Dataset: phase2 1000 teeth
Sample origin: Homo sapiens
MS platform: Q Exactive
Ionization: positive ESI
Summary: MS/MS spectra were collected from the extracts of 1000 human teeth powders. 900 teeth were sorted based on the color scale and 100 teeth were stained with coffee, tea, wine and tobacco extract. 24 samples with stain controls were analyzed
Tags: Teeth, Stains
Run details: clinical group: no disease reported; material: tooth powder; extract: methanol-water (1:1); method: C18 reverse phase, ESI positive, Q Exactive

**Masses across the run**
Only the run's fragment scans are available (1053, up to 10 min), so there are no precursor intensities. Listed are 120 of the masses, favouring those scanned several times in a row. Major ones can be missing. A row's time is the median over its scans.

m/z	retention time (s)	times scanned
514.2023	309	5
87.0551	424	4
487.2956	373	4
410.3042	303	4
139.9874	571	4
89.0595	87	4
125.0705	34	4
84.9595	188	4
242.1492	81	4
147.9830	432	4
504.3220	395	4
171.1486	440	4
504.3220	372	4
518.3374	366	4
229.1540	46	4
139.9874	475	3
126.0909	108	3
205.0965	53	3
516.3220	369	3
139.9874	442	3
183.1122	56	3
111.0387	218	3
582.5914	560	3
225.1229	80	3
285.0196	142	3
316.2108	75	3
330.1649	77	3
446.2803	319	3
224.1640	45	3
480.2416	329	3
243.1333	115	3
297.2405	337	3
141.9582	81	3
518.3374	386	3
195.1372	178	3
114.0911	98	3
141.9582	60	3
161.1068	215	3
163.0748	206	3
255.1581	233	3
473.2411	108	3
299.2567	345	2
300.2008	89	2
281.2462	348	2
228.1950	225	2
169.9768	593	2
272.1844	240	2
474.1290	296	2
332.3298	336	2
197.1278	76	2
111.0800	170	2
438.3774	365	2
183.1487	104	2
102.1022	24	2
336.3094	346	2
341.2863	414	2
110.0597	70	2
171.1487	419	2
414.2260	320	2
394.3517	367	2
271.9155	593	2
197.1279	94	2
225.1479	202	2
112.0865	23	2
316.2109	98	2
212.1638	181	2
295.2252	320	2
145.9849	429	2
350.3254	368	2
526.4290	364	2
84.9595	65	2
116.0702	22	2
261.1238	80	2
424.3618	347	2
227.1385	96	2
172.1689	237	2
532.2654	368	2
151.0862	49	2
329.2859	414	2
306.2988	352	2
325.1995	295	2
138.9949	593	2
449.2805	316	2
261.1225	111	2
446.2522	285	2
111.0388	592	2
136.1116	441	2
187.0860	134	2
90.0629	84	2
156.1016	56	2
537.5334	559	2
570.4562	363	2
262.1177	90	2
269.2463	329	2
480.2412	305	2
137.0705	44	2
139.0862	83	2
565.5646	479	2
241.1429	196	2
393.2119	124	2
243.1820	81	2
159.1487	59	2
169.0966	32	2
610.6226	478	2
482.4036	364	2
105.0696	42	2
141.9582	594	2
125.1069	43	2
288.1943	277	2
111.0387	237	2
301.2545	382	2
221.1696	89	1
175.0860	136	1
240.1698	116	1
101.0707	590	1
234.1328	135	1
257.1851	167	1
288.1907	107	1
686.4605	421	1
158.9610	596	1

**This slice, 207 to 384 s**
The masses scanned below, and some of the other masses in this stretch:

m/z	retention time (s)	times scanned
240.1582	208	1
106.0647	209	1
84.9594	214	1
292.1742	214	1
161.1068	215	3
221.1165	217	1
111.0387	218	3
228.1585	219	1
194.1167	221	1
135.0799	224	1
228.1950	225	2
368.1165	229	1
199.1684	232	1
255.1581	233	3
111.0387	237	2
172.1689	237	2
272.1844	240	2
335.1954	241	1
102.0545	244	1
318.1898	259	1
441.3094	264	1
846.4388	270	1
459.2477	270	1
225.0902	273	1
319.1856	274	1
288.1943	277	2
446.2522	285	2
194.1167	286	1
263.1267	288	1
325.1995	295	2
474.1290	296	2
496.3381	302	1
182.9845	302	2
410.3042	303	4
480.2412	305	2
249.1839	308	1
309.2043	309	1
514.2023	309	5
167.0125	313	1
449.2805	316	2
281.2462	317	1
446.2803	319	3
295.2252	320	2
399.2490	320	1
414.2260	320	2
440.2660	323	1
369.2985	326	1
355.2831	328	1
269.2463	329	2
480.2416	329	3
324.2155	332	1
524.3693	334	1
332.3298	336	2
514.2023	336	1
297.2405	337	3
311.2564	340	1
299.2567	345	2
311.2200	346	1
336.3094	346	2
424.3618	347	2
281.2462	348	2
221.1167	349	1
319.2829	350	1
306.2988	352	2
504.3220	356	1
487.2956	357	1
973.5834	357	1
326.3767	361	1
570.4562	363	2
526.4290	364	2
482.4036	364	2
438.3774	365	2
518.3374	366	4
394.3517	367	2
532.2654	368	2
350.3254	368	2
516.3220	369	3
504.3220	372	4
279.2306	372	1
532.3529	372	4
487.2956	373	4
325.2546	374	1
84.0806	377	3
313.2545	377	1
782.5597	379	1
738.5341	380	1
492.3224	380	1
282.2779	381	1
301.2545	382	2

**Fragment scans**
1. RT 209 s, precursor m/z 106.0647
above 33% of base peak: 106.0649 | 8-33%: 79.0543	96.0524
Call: The ion is C7H8N+. Possibly formed in the source. (p = 0.94)

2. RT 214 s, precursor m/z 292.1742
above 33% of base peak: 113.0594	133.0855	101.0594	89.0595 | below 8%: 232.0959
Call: Tentative composition C13H26NO6+. (p = 0.76)

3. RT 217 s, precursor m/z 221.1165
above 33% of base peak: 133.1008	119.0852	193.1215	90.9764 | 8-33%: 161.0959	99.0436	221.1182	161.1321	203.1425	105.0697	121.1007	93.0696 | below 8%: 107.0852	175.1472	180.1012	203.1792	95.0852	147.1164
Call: The ion is C13H17O3+. (p = 1.00)

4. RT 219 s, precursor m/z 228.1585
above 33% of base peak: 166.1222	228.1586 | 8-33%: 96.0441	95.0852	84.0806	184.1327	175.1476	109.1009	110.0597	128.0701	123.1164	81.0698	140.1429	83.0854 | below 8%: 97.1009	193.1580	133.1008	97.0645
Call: C12H22NO3+; most likely C12H21NO3 as [M+H]+. No structure assigned. (p = 0.81)

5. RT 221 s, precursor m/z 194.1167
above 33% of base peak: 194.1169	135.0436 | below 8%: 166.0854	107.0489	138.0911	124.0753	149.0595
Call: The ion is C11H16NO2+. (p = 0.99)

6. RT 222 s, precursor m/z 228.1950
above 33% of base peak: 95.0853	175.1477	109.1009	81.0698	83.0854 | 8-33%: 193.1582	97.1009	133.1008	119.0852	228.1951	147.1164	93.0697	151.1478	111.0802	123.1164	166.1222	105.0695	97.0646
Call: The ion is C13H26NO2+. (p = 1.00) Likely class: Fatty Acyls.

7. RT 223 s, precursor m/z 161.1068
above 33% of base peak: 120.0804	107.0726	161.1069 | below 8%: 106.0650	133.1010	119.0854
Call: The ion is C10H13N2+. (p = 1.00) Likely class: Organonitrogen compounds.

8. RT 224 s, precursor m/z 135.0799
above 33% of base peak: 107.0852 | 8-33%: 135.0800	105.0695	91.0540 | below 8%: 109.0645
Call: The ion is C9H11O+. (p = 1.00) Likely class: Benzene and substituted derivatives.

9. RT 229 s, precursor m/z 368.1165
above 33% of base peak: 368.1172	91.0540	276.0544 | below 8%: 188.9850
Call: C19H24Cl2NO2+; most likely C19H24Cl2NO2 as [M]+. No structure assigned. (p = 0.90). Likely class: Benzene and substituted derivatives.
Possible structures for C19H24Cl2NO2 [M]+ (probability):
  C[N+](C)(CCOCCOc1ccc(Cl)cc1Cl)Cc1ccccc1 (in silico) 22%
  not listed 78%

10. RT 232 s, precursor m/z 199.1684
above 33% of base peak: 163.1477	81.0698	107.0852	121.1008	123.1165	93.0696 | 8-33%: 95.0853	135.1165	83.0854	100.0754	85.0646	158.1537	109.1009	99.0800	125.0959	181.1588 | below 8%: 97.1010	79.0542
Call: C12H23O2+; most likely C12H22O2 as [M+H]+. No structure assigned. (p = 0.83)

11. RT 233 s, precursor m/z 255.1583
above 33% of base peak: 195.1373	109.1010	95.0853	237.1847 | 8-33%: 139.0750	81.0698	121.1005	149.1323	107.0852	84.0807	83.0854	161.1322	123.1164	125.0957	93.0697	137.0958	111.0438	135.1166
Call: Precursor ion composition C14H23O4+; no structure assigned.

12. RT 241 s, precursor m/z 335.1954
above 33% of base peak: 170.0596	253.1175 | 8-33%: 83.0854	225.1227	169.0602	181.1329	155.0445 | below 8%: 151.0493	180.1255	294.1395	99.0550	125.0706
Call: C18H27N2O4+; most likely C18H26N2O4 as [M+H]+. No structure assigned. (p = 0.92)

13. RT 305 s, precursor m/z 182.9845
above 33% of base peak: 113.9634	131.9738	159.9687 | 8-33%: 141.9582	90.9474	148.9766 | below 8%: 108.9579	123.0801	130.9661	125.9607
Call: Reads as inorganic or metal-containing ion. (p = 0.80)

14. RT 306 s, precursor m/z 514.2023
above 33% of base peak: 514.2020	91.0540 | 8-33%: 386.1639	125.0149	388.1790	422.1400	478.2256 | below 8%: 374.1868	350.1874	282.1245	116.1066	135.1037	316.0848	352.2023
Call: Mass differences fit HCl to 478.2256. Low-mass fragments fit 116.1066 C6H14NO+, 91.0540 C7H7+. Possible markers: 91.0540 (benzyl or tropylium).

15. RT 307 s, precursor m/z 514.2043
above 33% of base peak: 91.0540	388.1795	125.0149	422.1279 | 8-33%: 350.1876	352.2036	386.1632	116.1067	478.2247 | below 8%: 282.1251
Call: Low-mass fragments fit 116.1067 C6H14NO+, 91.0540 C7H7+. Possible markers: 91.0540 (benzyl or tropylium).

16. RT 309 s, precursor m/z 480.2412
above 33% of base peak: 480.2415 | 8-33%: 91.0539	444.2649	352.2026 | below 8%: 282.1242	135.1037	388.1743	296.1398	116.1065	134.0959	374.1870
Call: Mass differences fit HCl to 444.2649. Low-mass fragments fit 134.0959 C9H12N+, 116.1065 C6H14NO+, 91.0539 C7H7+. Possible markers: 91.0539 (benzyl or tropylium).

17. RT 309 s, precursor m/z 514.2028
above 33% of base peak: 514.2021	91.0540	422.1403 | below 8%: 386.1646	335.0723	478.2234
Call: Tentative composition C25H33NNaO9+. This ion alone may not settle the call. (p = 0.54)

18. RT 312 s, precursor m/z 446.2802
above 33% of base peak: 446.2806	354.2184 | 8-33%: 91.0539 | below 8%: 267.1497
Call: [M]+ of C27H41ClNO2; best candidate, uncertain: Strepthonium A, CC(C)(C)CC(C)(C)c1ccc(OCCOCC[N+](C)(C)Cc2ccccc2)c(Cl)c1. (p = 0.65). Likely class: Benzene and substituted derivatives.
Possible structures for C27H41ClNO2 [M]+ (probability):
  Strepthonium A, CC(C)(C)CC(C)(C)c1ccc(OCCOCC[N+](C)(C)Cc2ccccc2)c(Cl)c1 65%
  not listed 35%

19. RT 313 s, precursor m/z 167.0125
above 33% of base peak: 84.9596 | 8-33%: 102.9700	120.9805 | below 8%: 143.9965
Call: Reads as inorganic or metal-containing ion. (p = 0.80)

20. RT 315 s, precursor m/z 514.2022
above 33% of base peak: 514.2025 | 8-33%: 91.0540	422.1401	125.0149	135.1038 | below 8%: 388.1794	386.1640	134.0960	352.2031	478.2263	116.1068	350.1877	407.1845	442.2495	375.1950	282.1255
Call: Tentative composition C25H33NNaO9+. This ion alone may not settle the call. (p = 0.85)

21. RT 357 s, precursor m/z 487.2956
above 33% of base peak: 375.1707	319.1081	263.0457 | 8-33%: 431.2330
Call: [M+H]+ of C29H43O4P; best candidate, uncertain: CC(C)(C)c1cc2c(c(C(C)(C)C)c1)OP(=O)(O)Oc1c(cc(C(C)(C)C)cc1C(C)(C)C)C2. (p = 0.54). Likely class: Organic phosphoric acids and derivatives.
Possible structures for C29H43O4P [M+H]+ (probability):
  CC(C)(C)c1cc2c(c(C(C)(C)C)c1)OP(=O)(O)Oc1c(cc(C(C)(C)C)cc1C(C)(C)C)C2 54%
  CC(C)(C)c1ccc2c(C(C)(C)C)c1Cc1c(C(C)(C)C)ccc(c1C(C)(C)C)OP(=O)(O)O2 4%
  COP1(=O)Oc2c(cc(C(C)(C)C)cc2C(C)(C)C)-c2cc(C(C)(C)C)cc(C(C)(C)C)c2O1 4%
  CC(C)(C)c1cc2c(c(C(C)(C)C)c1)Cc1c(cc(C(C)(C)C)cc1C(C)(C)C)OP(=O)(O)O2 4%
  not listed 34%

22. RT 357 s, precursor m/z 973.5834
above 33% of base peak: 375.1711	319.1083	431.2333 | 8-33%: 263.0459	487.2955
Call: Elutes with scan 21, and the two masses fit one molecule, C29H43O4P, as [M+H]+ there and [2M+H]+ here. So this ion is probably C58H87O8P2+.

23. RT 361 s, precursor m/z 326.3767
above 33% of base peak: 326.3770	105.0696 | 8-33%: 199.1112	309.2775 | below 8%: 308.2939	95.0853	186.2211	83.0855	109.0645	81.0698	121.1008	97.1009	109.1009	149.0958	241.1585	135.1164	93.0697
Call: Tentative composition C22H48N+. The call may need more than this one scan.

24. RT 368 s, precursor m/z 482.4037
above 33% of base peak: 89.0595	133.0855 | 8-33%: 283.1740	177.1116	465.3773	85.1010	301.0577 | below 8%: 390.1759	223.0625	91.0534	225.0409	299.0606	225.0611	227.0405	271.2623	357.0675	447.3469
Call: C25H56NO7+; most likely C25H52O7 as [M+NH4]+. No structure assigned. (p = 0.87). Likely class: Organooxygen compounds.
Possible structures for C25H52O7 [M+NH4]+ (probability):
  CCCCCCCCCCCCCOCCOCCOCCOCCOCCOCCO 28%
  CCCCCCCCCCCC(C)OCCOCCOCCOCCOCCOCCO (in silico) 6%
  not listed 66%

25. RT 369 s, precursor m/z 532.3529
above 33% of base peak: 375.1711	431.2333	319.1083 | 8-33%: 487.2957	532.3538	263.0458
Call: Ranked ion formulas (unconfirmed): C31H51NO4P+ 0.43. Mass differences fit C2H7N to 487.2957.

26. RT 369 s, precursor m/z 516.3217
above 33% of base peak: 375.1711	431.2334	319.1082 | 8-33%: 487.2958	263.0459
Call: Ranked ion formulas (unconfirmed): C30H47NO4P+ 0.42.

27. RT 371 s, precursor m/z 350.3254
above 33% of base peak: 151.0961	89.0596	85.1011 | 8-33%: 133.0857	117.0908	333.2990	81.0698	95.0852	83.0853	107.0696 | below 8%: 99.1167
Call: Tentatively 2-[2-(2-tridecoxyethoxy)ethoxy]ethanol, CCCCCCCCCCCCCOCCOCCOCCO or a related isomer (C19H40O4, [M+NH4]+). (p = 0.57) Likely class: Organooxygen compounds.

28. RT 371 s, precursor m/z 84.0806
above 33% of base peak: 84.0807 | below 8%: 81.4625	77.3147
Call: The ion is C5H10N+. This scan alone may not settle the call.

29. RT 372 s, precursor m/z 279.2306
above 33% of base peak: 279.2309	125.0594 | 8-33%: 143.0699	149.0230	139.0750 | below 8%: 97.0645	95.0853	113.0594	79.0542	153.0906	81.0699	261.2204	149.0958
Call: Tentative composition C18H31O2+. (p = 0.79)

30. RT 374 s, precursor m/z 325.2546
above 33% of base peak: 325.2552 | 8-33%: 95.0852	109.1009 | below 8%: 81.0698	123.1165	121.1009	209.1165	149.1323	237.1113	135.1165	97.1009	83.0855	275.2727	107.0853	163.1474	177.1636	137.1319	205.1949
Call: Tentative composition C20H37OS+. (p = 0.53)

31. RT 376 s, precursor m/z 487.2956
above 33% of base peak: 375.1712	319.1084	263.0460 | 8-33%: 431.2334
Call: [M+H]+ of C29H43O4P; best candidate, uncertain: CC(C)(C)c1cc2c(c(C(C)(C)C)c1)OP(=O)(O)Oc1c(cc(C(C)(C)C)cc1C(C)(C)C)C2. (p = 0.54). Likely class: Organic phosphoric acids and derivatives.
Possible structures for C29H43O4P [M+H]+ (probability):
  CC(C)(C)c1cc2c(c(C(C)(C)C)c1)OP(=O)(O)Oc1c(cc(C(C)(C)C)cc1C(C)(C)C)C2 54%
  CC(C)(C)c1ccc2c(C(C)(C)C)c1Cc1c(C(C)(C)C)ccc(c1C(C)(C)C)OP(=O)(O)O2 4%
  COP1(=O)Oc2c(cc(C(C)(C)C)cc2C(C)(C)C)-c2cc(C(C)(C)C)cc(C(C)(C)C)c2O1 4%
  CC(C)(C)c1cc2c(c(C(C)(C)C)c1)Cc1c(cc(C(C)(C)C)cc1C(C)(C)C)OP(=O)(O)O2 4%
  not listed 34%

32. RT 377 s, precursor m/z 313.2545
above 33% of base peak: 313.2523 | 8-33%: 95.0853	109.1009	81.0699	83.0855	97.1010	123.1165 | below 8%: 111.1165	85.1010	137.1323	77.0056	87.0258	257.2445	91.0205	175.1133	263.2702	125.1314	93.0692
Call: Ranked ion formulas (unconfirmed): C19H37OS+ 0.19. Low-mass fragments fit 109.1009 C8H13+, 97.1010 C7H13+, 95.0853 C7H11+, 83.0855 C6H11+, 81.0699 C6H9+.

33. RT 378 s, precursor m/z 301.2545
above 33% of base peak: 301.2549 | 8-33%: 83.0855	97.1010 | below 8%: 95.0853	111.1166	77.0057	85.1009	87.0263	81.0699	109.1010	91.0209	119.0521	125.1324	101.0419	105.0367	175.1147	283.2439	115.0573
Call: C18H37OS+; most likely C18H36OS as [M+H]+. No structure assigned. (p = 0.76)

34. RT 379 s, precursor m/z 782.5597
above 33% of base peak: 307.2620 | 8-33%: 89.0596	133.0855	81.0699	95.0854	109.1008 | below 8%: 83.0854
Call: C40H80NO13+; most likely C40H76O13 as [M+NH4]+. No structure assigned. (p = 0.80).
Possible structures for C40H76O13 [M+NH4]+ (probability):
  CCCCCC=CCC=CCCCCCCCC(=O)OCCOCCOCCOCCOCCOCCOCCOCCOCCOCCOCCO (in silico) 20%
  not listed 80%

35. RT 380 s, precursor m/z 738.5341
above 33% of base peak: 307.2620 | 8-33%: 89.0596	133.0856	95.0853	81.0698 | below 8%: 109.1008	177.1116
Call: Likely CCCCCC=CCC=CCCCCCCCC(=O)OCCOCCOCCOCCOCCOCCOCCOCCOCCOCCO or a close isomer (C38H72O12, [M+NH4]+). (p = 0.71) Likely class: Fatty Acyls.

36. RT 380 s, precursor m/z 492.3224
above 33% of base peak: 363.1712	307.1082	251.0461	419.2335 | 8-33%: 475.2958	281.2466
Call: [M+NH4]+ of C28H43O4P; best candidate, uncertain: bis(2,4-ditert-butylphenyl) hydrogen phosphate, CC(C)(C)c1ccc(OP(=O)(O)Oc2ccc(C(C)(C)C)cc2C(C)(C)C)c(C(C)(C)C)c1. (p = 0.63). Likely class: Organic phosphoric acids and derivatives.
Possible structures for C28H43O4P [M+NH4]+ (probability):
  bis(2,4-ditert-butylphenyl) hydrogen phosphate, CC(C)(C)c1ccc(OP(=O)(O)Oc2ccc(C(C)(C)C)cc2C(C)(C)C)c(C(C)(C)C)c1 63%
  bis(2,6-ditert-butylphenyl) hydrogen phosphate, CC(C)(C)c1cccc(C(C)(C)C)c1OP(=O)(O)Oc1c(C(C)(C)C)cccc1C(C)(C)C 4%
  bis(3,5-ditert-butylphenyl) hydrogen phosphate, CC(C)(C)c1cc(OP(=O)(O)Oc2cc(C(C)(C)C)cc(C(C)(C)C)c2)cc(C(C)(C)C)c1 3%
  not listed 30%

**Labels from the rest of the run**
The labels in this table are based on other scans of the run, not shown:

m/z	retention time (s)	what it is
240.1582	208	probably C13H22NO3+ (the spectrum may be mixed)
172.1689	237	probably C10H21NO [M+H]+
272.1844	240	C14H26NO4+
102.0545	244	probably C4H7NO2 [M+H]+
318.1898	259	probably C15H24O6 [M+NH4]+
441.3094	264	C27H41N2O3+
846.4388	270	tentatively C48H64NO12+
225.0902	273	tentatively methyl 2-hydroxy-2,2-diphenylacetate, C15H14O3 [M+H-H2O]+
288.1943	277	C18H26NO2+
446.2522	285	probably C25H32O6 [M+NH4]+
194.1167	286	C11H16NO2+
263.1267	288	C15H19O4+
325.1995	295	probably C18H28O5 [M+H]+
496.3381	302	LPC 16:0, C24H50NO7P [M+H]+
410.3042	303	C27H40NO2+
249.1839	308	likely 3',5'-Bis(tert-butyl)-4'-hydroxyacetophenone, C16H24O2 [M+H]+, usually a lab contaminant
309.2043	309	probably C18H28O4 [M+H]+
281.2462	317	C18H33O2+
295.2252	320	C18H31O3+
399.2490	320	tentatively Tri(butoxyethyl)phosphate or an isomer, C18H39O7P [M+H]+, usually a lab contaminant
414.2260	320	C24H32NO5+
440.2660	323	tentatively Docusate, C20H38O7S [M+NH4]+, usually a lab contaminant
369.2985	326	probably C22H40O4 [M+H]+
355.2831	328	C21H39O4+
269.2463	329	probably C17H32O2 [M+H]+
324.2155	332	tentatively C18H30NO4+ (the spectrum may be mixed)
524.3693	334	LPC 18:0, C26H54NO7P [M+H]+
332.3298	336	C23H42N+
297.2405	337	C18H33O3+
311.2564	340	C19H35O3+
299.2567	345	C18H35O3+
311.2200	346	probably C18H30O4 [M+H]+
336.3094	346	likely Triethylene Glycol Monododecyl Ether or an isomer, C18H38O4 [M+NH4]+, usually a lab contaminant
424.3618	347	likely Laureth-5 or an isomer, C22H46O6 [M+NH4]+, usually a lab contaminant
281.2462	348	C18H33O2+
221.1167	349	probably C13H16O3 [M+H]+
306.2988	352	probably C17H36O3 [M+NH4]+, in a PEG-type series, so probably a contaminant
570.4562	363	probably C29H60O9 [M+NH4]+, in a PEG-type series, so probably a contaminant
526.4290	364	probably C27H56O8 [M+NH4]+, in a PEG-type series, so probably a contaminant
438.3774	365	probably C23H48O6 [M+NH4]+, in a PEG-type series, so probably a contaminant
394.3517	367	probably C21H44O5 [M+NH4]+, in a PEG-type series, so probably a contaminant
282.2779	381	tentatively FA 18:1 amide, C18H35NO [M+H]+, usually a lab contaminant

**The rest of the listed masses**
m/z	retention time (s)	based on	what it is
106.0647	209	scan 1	probably C7H8N+
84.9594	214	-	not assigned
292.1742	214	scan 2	tentatively C13H26NO6+
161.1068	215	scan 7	C10H13N2+
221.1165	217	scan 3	C13H17O3+
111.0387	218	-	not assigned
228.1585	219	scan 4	probably C12H21NO3 [M+H]+
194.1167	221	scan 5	C11H16NO2+
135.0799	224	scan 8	C9H11O+
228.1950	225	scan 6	C13H26NO2+
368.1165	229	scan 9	probably C19H24Cl2NO2 [M]+
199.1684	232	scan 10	probably C12H22O2 [M+H]+
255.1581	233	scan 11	C14H23O4+
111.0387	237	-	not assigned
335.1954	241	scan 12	probably C18H26N2O4 [M+H]+
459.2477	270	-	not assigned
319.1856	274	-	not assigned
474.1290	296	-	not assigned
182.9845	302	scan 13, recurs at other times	probably an inorganic or metal-containing ion (perhaps background, or a peak's tail)
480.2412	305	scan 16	not assigned
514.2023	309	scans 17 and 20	tentatively C25H33NNaO9+
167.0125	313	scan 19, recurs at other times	probably an inorganic or metal-containing ion (perhaps background, or a peak's tail)
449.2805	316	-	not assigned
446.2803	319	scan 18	tentatively Strepthonium A, C27H41ClNO2 [M]+
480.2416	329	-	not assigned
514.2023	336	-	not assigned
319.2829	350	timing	probably [M+H]+ of the molecule that gives 336.3094 (likely Triethylene Glycol Monododecyl Ether or an isomer), usually a lab contaminant
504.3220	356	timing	probably [M+NH4]+ of the molecule that gives 487.2956 (C29H43O4P), usually a lab contaminant
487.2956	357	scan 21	tentatively CC(C)(C)c1cc2c(c(C(C)(C)C)c1)OP(=O)(O)Oc1c(cc(C(C)(C)C)cc1C(C)(C)C)C2, C29H43O4P [M+H]+, usually a lab contaminant
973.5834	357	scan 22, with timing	probably [2M+H]+ of the molecule that gives 487.2956 (C29H43O4P), usually a lab contaminant
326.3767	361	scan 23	tentatively C22H48N+
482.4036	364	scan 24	probably C25H52O7 [M+NH4]+, in a PEG-type series, so probably a contaminant
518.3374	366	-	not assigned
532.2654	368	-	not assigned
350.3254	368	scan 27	tentatively 2-[2-(2-tridecoxyethoxy)ethoxy]ethanol or an isomer, C19H40O4 [M+NH4]+, usually a lab contaminant
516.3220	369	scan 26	not assigned
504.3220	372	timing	probably [M+NH4]+ of the molecule that gives 487.2956 (C29H43O4P), usually a lab contaminant
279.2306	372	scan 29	tentatively C18H31O2+
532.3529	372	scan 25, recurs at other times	not assigned (perhaps background, or a peak's tail)
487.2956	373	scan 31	tentatively CC(C)(C)c1cc2c(c(C(C)(C)C)c1)OP(=O)(O)Oc1c(cc(C(C)(C)C)cc1C(C)(C)C)C2, C29H43O4P [M+H]+, usually a lab contaminant
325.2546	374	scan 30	tentatively C20H37OS+
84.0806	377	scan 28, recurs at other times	probably C5H10N+ (perhaps background, or a peak's tail)
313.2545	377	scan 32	not assigned
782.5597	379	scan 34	probably C40H76O13 [M+NH4]+, in a PEG-type series, so probably a contaminant
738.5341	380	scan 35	likely CCCCCC=CCC=CCCCCCCCC(=O)OCCOCCOCCOCCOCCOCCOCCOCCOCCOCCO or an isomer, C38H72O12 [M+NH4]+, usually a lab contaminant
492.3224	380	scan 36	tentatively bis(2,4-ditert-butylphenyl) hydrogen phosphate, C28H43O4P [M+NH4]+, usually a lab contaminant
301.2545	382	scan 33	probably C18H36OS [M+H]+

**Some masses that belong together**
- At 346 s, 2 masses probably come from one molecule, likely Triethylene Glycol Monododecyl Ether or an isomer (C18H38O4), usually a lab contaminant: 336.3094 [M+NH4]+ and 319.2829 [M+H]+.
- At 357 s, 3 masses probably come from one molecule, tentatively CC(C)(C)c1cc2c(c(C(C)(C)C)c1)OP(=O)(O)Oc1c(cc(C(C)(C)C)cc1C(C)(C)C)C2 (C29H43O4P), usually a lab contaminant: 487.2956 [M+H]+, 504.3220 [M+NH4]+ and 973.5834 [2M+H]+.
- At 373 s, 2 masses probably come from one molecule, tentatively CC(C)(C)c1cc2c(c(C(C)(C)C)c1)OP(=O)(O)Oc1c(cc(C(C)(C)C)cc1C(C)(C)C)C2 (C29H43O4P), usually a lab contaminant: 487.2956 [M+H]+ and 504.3220 [M+NH4]+.